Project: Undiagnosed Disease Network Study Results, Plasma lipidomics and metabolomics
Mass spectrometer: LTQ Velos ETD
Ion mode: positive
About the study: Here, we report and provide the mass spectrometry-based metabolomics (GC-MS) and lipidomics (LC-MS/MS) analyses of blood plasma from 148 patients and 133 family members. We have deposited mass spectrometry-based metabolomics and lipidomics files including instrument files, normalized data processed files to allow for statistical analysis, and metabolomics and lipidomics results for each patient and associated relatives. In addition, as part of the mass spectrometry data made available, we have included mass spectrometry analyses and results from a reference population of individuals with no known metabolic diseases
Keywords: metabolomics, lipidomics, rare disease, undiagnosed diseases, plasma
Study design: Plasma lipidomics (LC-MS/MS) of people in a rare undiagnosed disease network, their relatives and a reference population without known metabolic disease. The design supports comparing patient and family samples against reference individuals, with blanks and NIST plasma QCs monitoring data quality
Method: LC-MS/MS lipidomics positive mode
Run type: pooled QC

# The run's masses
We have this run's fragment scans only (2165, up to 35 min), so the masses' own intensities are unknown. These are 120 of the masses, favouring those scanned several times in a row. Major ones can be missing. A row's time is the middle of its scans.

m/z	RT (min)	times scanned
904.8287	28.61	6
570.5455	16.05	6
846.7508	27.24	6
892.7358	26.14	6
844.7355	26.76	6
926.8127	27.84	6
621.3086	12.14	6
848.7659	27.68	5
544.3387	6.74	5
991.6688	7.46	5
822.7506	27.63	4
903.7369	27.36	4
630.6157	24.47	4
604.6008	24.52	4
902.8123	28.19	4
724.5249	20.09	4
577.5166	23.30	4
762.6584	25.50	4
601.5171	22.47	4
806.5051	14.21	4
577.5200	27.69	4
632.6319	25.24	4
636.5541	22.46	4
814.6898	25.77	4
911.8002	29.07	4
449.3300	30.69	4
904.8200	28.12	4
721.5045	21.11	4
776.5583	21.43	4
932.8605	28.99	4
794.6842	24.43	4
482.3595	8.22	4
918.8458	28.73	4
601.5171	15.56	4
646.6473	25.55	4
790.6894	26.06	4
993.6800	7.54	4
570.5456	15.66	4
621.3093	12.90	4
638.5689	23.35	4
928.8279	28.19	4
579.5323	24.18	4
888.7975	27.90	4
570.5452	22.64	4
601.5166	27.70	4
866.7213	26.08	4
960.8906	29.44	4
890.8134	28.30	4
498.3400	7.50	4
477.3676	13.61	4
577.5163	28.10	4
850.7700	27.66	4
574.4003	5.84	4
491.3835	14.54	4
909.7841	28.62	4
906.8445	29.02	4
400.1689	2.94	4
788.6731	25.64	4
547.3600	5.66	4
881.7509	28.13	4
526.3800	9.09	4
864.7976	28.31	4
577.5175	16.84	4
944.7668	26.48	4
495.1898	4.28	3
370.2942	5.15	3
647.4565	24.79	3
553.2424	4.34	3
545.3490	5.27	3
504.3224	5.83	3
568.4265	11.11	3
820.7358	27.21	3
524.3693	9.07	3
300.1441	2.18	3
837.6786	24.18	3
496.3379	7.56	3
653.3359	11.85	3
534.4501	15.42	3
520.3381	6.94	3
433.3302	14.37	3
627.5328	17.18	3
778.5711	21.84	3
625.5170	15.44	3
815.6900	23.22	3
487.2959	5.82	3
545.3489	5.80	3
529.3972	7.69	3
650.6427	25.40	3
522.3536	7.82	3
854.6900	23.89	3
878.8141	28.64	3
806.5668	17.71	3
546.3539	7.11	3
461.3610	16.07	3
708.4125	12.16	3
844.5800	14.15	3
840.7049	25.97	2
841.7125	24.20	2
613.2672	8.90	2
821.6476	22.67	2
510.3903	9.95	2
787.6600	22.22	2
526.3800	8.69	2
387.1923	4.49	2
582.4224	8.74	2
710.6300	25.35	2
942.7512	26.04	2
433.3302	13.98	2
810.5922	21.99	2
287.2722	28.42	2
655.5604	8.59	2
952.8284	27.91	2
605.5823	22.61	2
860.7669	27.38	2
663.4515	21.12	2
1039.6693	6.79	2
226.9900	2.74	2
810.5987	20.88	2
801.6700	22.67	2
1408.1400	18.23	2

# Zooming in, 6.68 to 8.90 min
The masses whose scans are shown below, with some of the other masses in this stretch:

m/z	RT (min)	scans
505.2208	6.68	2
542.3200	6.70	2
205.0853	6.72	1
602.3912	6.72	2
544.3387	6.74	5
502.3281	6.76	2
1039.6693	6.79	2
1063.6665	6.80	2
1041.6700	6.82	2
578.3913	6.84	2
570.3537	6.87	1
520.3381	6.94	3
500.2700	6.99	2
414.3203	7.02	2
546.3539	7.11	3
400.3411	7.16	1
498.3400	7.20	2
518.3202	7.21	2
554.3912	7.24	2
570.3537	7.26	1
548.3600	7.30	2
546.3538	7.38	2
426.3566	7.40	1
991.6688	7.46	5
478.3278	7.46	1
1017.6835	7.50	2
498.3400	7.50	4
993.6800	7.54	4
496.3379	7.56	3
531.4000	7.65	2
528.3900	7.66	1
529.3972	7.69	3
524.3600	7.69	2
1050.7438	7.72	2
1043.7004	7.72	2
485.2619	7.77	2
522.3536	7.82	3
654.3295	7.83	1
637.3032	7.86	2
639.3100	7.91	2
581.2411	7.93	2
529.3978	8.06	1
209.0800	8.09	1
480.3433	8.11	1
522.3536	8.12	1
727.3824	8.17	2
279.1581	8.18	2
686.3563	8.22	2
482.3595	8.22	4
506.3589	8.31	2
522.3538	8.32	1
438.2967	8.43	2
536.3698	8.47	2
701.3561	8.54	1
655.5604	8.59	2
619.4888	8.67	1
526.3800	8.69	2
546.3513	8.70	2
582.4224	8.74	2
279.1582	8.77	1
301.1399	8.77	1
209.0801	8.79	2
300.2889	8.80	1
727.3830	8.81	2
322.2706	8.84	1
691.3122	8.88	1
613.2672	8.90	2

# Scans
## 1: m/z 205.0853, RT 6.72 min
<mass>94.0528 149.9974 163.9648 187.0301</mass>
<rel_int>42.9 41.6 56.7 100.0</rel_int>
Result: Best ion formula, uncertain: C12H13O3+. A better scan would help confirm this.

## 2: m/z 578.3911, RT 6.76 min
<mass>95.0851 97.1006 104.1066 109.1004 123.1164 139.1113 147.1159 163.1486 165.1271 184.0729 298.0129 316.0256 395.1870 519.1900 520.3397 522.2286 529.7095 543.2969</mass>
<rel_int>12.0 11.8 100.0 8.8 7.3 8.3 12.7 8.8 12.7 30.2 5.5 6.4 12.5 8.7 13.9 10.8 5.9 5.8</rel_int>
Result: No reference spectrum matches. No confident formula. Fragments with one fitting formula: 165.1271 C11H17O+, 163.1486 C12H19+, 147.1159 C11H15+, 123.1164 C9H15+, 109.1004 C8H13+, 104.1066 C5H14NO+, 97.1006 C7H13+, 95.0851 C7H11+. Possible markers: 104.1066 (choline).

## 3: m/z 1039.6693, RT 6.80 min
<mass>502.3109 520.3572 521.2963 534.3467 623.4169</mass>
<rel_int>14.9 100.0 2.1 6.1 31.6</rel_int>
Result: Best ion formula, uncertain: C52H101N2O14P2+. A better scan would help confirm this. Some main peaks are unassigned, so the spectrum may be mixed.

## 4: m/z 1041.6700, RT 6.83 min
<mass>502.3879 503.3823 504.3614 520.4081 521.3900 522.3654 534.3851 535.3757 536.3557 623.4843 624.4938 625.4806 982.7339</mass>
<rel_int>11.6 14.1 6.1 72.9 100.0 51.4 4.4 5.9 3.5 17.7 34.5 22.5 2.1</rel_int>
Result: Best ion formula, uncertain: C52H101N2O14P2+. The selected precursor is its M+2 isotope peak.

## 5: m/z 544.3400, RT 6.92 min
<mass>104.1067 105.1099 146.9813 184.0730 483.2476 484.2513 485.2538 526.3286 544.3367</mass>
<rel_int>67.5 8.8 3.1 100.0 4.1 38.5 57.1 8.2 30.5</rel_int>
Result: Likely the lipid LPC 20:4 (C28H50NO7P, [M+H]+). Confidence 0.75.
Peak assignments:
544.3367 = C28H51NO7P+ (precursor)
526.3286 = C28H49NO6P+
184.0730 = C5H15NO4P+
104.1067 = C5H14NO+

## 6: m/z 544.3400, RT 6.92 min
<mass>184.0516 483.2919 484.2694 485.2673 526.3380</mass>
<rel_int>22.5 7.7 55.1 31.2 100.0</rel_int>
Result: Composition C28H51NO7P+; not identified further. A better scan would help confirm this. Some main peaks are unassigned, so the spectrum may be mixed.

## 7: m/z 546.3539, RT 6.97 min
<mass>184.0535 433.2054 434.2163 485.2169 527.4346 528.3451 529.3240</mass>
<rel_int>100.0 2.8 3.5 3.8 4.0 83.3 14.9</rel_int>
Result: Best ion formula, uncertain: C28H53NO7P+. A better scan would help confirm this.

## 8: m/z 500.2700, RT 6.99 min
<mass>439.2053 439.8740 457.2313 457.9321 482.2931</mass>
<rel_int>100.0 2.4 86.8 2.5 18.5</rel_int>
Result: Composition C23H44NNaO7P+; not identified further. A better scan would help confirm this.

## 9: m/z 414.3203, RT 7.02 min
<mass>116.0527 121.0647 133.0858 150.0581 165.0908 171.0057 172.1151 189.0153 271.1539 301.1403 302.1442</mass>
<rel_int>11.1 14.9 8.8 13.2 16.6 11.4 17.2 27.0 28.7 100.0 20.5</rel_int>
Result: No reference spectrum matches. No confident formula. Fragments with one fitting formula: 133.0858 C6H13O3+, 121.0647 C8H9O+.

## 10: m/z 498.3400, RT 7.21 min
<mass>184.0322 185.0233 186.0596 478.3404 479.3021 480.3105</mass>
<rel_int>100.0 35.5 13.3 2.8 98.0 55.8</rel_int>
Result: Best ion formula, uncertain: C27H48NO7+. A better scan would help confirm this.

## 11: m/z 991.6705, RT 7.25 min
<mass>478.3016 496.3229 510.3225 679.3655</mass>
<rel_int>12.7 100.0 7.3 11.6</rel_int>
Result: Best ion formula, uncertain: C48H101N2O14P2+. A better scan would help confirm this. Confidence 0.76.
Peak assignments:
679.3655 = C28H61N2O12P2+
478.3016 = C23H44NO9+

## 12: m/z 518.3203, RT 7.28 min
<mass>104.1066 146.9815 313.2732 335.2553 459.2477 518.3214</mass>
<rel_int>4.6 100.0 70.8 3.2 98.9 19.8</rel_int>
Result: A weak lead: LPC 16:0, C24H50NO7P, [M+Na]+. Confidence 0.64.
Peak assignments:
518.3214 = C24H50NNaO7P+ (precursor)
459.2477 = C21H41NaO7P+
313.2732 = C19H37O3+
146.9815 = C2H5NaO4P+
104.1066 = C5H14NO+

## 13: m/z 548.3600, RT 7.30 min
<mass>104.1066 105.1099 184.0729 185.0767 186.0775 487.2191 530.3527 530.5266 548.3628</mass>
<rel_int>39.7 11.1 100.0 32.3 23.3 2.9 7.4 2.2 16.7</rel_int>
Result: A weak lead: LPC 20:3, C28H52NO7P, [M+H]+. The selected precursor is its M+2 isotope peak. Confidence 0.62.

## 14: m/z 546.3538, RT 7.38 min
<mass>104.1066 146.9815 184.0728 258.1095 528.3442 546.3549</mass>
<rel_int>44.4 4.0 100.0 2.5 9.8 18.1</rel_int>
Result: Likely the lipid LPC 20:3 (C28H52NO7P, [M+H]+). Confidence 0.72.
Peak assignments:
546.3549 = C28H53NO7P+ (precursor)
528.3442 = C28H51NO6P+
184.0728 = C5H15NO4P+
104.1066 = C5H14NO+

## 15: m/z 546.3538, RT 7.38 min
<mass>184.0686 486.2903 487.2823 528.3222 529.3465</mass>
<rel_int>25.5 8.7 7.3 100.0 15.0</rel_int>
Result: Best ion formula, uncertain: C28H53NO7P+. Confidence 0.66.
Peak assignments:
528.3222 = C28H49O7P+•
487.2823 = C25H44O7P+

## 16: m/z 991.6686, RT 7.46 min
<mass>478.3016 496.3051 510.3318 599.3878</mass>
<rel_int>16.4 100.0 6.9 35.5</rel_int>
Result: Composition C48H101N2O14P2+; not identified further. A better scan would help confirm this. Confidence 0.96.
Peak assignments:
599.3878 = C29H60O10P+
510.3318 = C28H49NO5P+
496.3051 = C30H42NO5+
478.3016 = C23H44NO9+

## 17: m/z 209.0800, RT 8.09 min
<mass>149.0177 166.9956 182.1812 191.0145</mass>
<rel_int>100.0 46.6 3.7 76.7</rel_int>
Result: Best ion formula, uncertain: C11H13O4+. A better scan would help confirm this. Some main peaks are unassigned, so the spectrum may be mixed.

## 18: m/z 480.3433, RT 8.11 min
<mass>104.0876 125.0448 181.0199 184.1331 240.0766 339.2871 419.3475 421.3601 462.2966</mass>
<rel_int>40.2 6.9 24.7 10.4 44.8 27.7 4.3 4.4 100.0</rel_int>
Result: Best ion formula, uncertain: C24H51NO6P+. A better scan would help confirm this.

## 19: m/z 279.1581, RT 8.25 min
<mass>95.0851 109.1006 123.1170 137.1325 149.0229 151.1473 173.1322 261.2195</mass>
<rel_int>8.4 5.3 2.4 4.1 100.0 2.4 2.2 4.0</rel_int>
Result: Tentatively Dibutyl phthalate, CCCCOC(=O)c1ccccc1C(=O)OCCCC or a related isomer (C16H22O4, [M+H]+). Confidence 0.51.
Peak assignments:
149.0229 = C8H5O3+
137.1325 = C10H17+
109.1006 = C8H13+
95.0851 = C7H11+

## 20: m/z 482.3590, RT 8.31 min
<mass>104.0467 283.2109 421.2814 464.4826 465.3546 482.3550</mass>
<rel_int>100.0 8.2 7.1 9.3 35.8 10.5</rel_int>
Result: Likely the lipid LPC O-16:0 (C24H52NO6P, [M+H]+). A better scan would help confirm this. Confidence 0.78.

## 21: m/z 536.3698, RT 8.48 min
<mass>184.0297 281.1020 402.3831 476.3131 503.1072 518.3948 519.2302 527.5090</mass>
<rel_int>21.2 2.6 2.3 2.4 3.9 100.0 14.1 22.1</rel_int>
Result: Composition C27H55NO7P+; not identified further. A better scan would help confirm this. Some main peaks are unassigned, so the spectrum may be mixed.

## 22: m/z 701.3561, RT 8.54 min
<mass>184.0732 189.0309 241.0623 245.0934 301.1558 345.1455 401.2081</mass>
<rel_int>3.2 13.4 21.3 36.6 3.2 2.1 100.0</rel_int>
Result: Best ion formula, uncertain: C35H59O10P2+. Confidence 0.75.
Peak assignments:
401.2081 = C20H34O6P+
245.0934 = C11H18O4P+
241.0623 = C11H14O4P+
189.0309 = C7H10O4P+

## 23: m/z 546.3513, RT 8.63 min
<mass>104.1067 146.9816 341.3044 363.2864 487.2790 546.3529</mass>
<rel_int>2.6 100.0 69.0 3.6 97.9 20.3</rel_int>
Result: Likely the lipid LPC 18:0 (C26H54NO7P, [M+Na]+). Confidence 0.74.
Peak assignments:
546.3529 = C26H54NNaO7P+ (precursor)
487.2790 = C23H45NaO7P+
341.3044 = C21H41O3+
146.9816 = C2H5NaO4P+

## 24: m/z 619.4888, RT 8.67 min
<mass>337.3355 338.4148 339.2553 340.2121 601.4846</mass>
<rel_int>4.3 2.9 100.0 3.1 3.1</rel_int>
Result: Best ion formula, uncertain: C36H68NaO6+. A better scan would help confirm this.

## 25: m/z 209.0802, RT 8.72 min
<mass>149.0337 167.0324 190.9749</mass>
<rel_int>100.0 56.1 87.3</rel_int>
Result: Composition C11H13O4+; not identified further. A better scan would help confirm this. Some main peaks are unassigned, so the spectrum may be mixed.

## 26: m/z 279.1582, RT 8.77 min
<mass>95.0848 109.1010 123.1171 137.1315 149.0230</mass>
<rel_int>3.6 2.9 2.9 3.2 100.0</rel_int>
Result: Tentatively Dibutyl phthalate, CCCCOC(=O)c1ccccc1C(=O)OCCCC or a related isomer (C16H22O4, [M+H]+). Confidence 0.52.
Peak assignments:
149.0230 = C8H5O3+

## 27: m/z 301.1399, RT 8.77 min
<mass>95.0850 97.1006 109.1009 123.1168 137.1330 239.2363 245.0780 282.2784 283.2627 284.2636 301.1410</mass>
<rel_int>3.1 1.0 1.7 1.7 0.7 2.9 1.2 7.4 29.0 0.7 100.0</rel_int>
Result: Best ion formula, uncertain: C16H22NaO4+.

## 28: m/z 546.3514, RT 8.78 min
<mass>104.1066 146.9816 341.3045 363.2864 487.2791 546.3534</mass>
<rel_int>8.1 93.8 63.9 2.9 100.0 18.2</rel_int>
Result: Likely the lipid LPC 18:0 (C26H54NO7P, [M+Na]+). Confidence 0.74.
Peak assignments:
546.3534 = C26H54NNaO7P+ (precursor)
487.2791 = C23H45NaO7P+
341.3045 = C21H41O3+
146.9816 = C2H5NaO4P+
104.1066 = C5H14NO+

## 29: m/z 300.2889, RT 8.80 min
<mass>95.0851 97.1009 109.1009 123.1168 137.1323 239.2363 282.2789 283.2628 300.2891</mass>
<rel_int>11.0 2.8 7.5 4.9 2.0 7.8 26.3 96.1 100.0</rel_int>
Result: Likely Palmitoylethanolamide, CCCCCCCCCCCCCCCC(=O)NCCO or a close isomer (C18H37NO2, [M+H]+). Confidence 0.75.
Peak assignments:
300.2891 = C18H38NO2+ (precursor)
283.2628 = C18H35O2+
282.2789 = C18H36NO+
239.2363 = C16H31O+
123.1168 = C9H15+
109.1009 = C8H13+
95.0851 = C7H11+

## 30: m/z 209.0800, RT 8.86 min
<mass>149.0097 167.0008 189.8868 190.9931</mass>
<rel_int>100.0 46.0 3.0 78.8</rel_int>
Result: Composition C11H13O4+; not identified further. A better scan would help confirm this. Some main peaks are unassigned, so the spectrum may be mixed.

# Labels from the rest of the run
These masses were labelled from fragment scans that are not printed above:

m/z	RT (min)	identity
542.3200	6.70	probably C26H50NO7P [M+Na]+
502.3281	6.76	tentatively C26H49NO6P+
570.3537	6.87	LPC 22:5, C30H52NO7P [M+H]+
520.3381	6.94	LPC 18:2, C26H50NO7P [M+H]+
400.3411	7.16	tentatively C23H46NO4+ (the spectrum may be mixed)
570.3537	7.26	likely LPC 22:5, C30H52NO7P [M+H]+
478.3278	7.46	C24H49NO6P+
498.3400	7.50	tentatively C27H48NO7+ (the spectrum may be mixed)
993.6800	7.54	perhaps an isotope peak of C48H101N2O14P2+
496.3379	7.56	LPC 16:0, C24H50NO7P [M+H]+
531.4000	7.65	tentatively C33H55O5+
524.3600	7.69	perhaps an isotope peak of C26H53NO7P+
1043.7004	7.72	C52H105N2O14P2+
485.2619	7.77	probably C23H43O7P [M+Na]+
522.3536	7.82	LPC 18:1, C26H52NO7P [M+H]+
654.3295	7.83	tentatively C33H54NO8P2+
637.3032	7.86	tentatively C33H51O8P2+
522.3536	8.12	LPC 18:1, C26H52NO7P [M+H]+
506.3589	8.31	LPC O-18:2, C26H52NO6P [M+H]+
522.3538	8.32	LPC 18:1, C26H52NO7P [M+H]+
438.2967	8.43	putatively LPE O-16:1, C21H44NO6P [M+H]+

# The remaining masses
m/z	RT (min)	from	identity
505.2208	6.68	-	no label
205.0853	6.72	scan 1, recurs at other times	tentatively C12H13O3+ (perhaps background, or a peak's tail)
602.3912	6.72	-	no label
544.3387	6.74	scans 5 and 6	likely LPC 20:4, C28H50NO7P [M+H]+
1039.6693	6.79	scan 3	tentatively C52H101N2O14P2+ (the spectrum may be mixed)
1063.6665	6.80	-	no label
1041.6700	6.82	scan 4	perhaps an isotope peak of C52H101N2O14P2+
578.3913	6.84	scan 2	no label
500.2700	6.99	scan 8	probably C23H44NNaO7P+
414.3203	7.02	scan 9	no label
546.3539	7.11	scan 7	tentatively C28H53NO7P+
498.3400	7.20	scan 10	tentatively C27H48NO7+
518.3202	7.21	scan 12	tentatively LPC 16:0, C24H50NO7P [M+Na]+
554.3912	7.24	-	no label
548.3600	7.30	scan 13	perhaps an isotope peak of C28H53NO7P+
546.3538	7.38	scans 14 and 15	likely LPC 20:3, C28H52NO7P [M+H]+
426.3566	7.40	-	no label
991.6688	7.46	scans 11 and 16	tentatively C48H101N2O14P2+
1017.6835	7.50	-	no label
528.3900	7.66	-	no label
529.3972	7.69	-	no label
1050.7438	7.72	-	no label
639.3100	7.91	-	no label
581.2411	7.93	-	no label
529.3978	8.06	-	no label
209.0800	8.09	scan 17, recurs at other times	tentatively C11H13O4+ (the spectrum may be mixed) (perhaps background, or a peak's tail)
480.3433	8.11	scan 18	tentatively C24H51NO6P+
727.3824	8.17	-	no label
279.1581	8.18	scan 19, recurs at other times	tentatively Dibutyl phthalate or an isomer, C16H22O4 [M+H]+, usually a lab contaminant (perhaps background, or a peak's tail)
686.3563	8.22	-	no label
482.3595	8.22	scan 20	likely LPC O-16:0, C24H52NO6P [M+H]+
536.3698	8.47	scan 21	probably C27H55NO7P+ (the spectrum may be mixed)
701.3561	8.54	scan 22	tentatively C35H59O10P2+
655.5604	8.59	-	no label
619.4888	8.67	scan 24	tentatively C36H68NaO6+
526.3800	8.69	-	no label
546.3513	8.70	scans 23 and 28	likely LPC 18:0, C26H54NO7P [M+Na]+
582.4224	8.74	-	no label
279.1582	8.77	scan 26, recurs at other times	tentatively Dibutyl phthalate or an isomer, C16H22O4 [M+H]+, usually a lab contaminant (perhaps background, or a peak's tail)
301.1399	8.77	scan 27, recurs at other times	tentatively C16H22NaO4+ (perhaps background, or a peak's tail)
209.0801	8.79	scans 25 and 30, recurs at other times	probably C11H13O4+ (the spectrum may be mixed) (perhaps background, or a peak's tail)
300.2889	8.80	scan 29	likely Palmitoylethanolamide or an isomer, C18H37NO2 [M+H]+
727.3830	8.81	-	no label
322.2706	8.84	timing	probably [M+Na]+ of the molecule that gives 300.2889 (likely Palmitoylethanolamide or an isomer)
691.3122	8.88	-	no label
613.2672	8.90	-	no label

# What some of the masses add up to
- At 8.80 min, 2 masses probably come from one molecule, likely Palmitoylethanolamide or an isomer (C18H37NO2): 300.2889 [M+H]+ and 322.2706 [M+Na]+.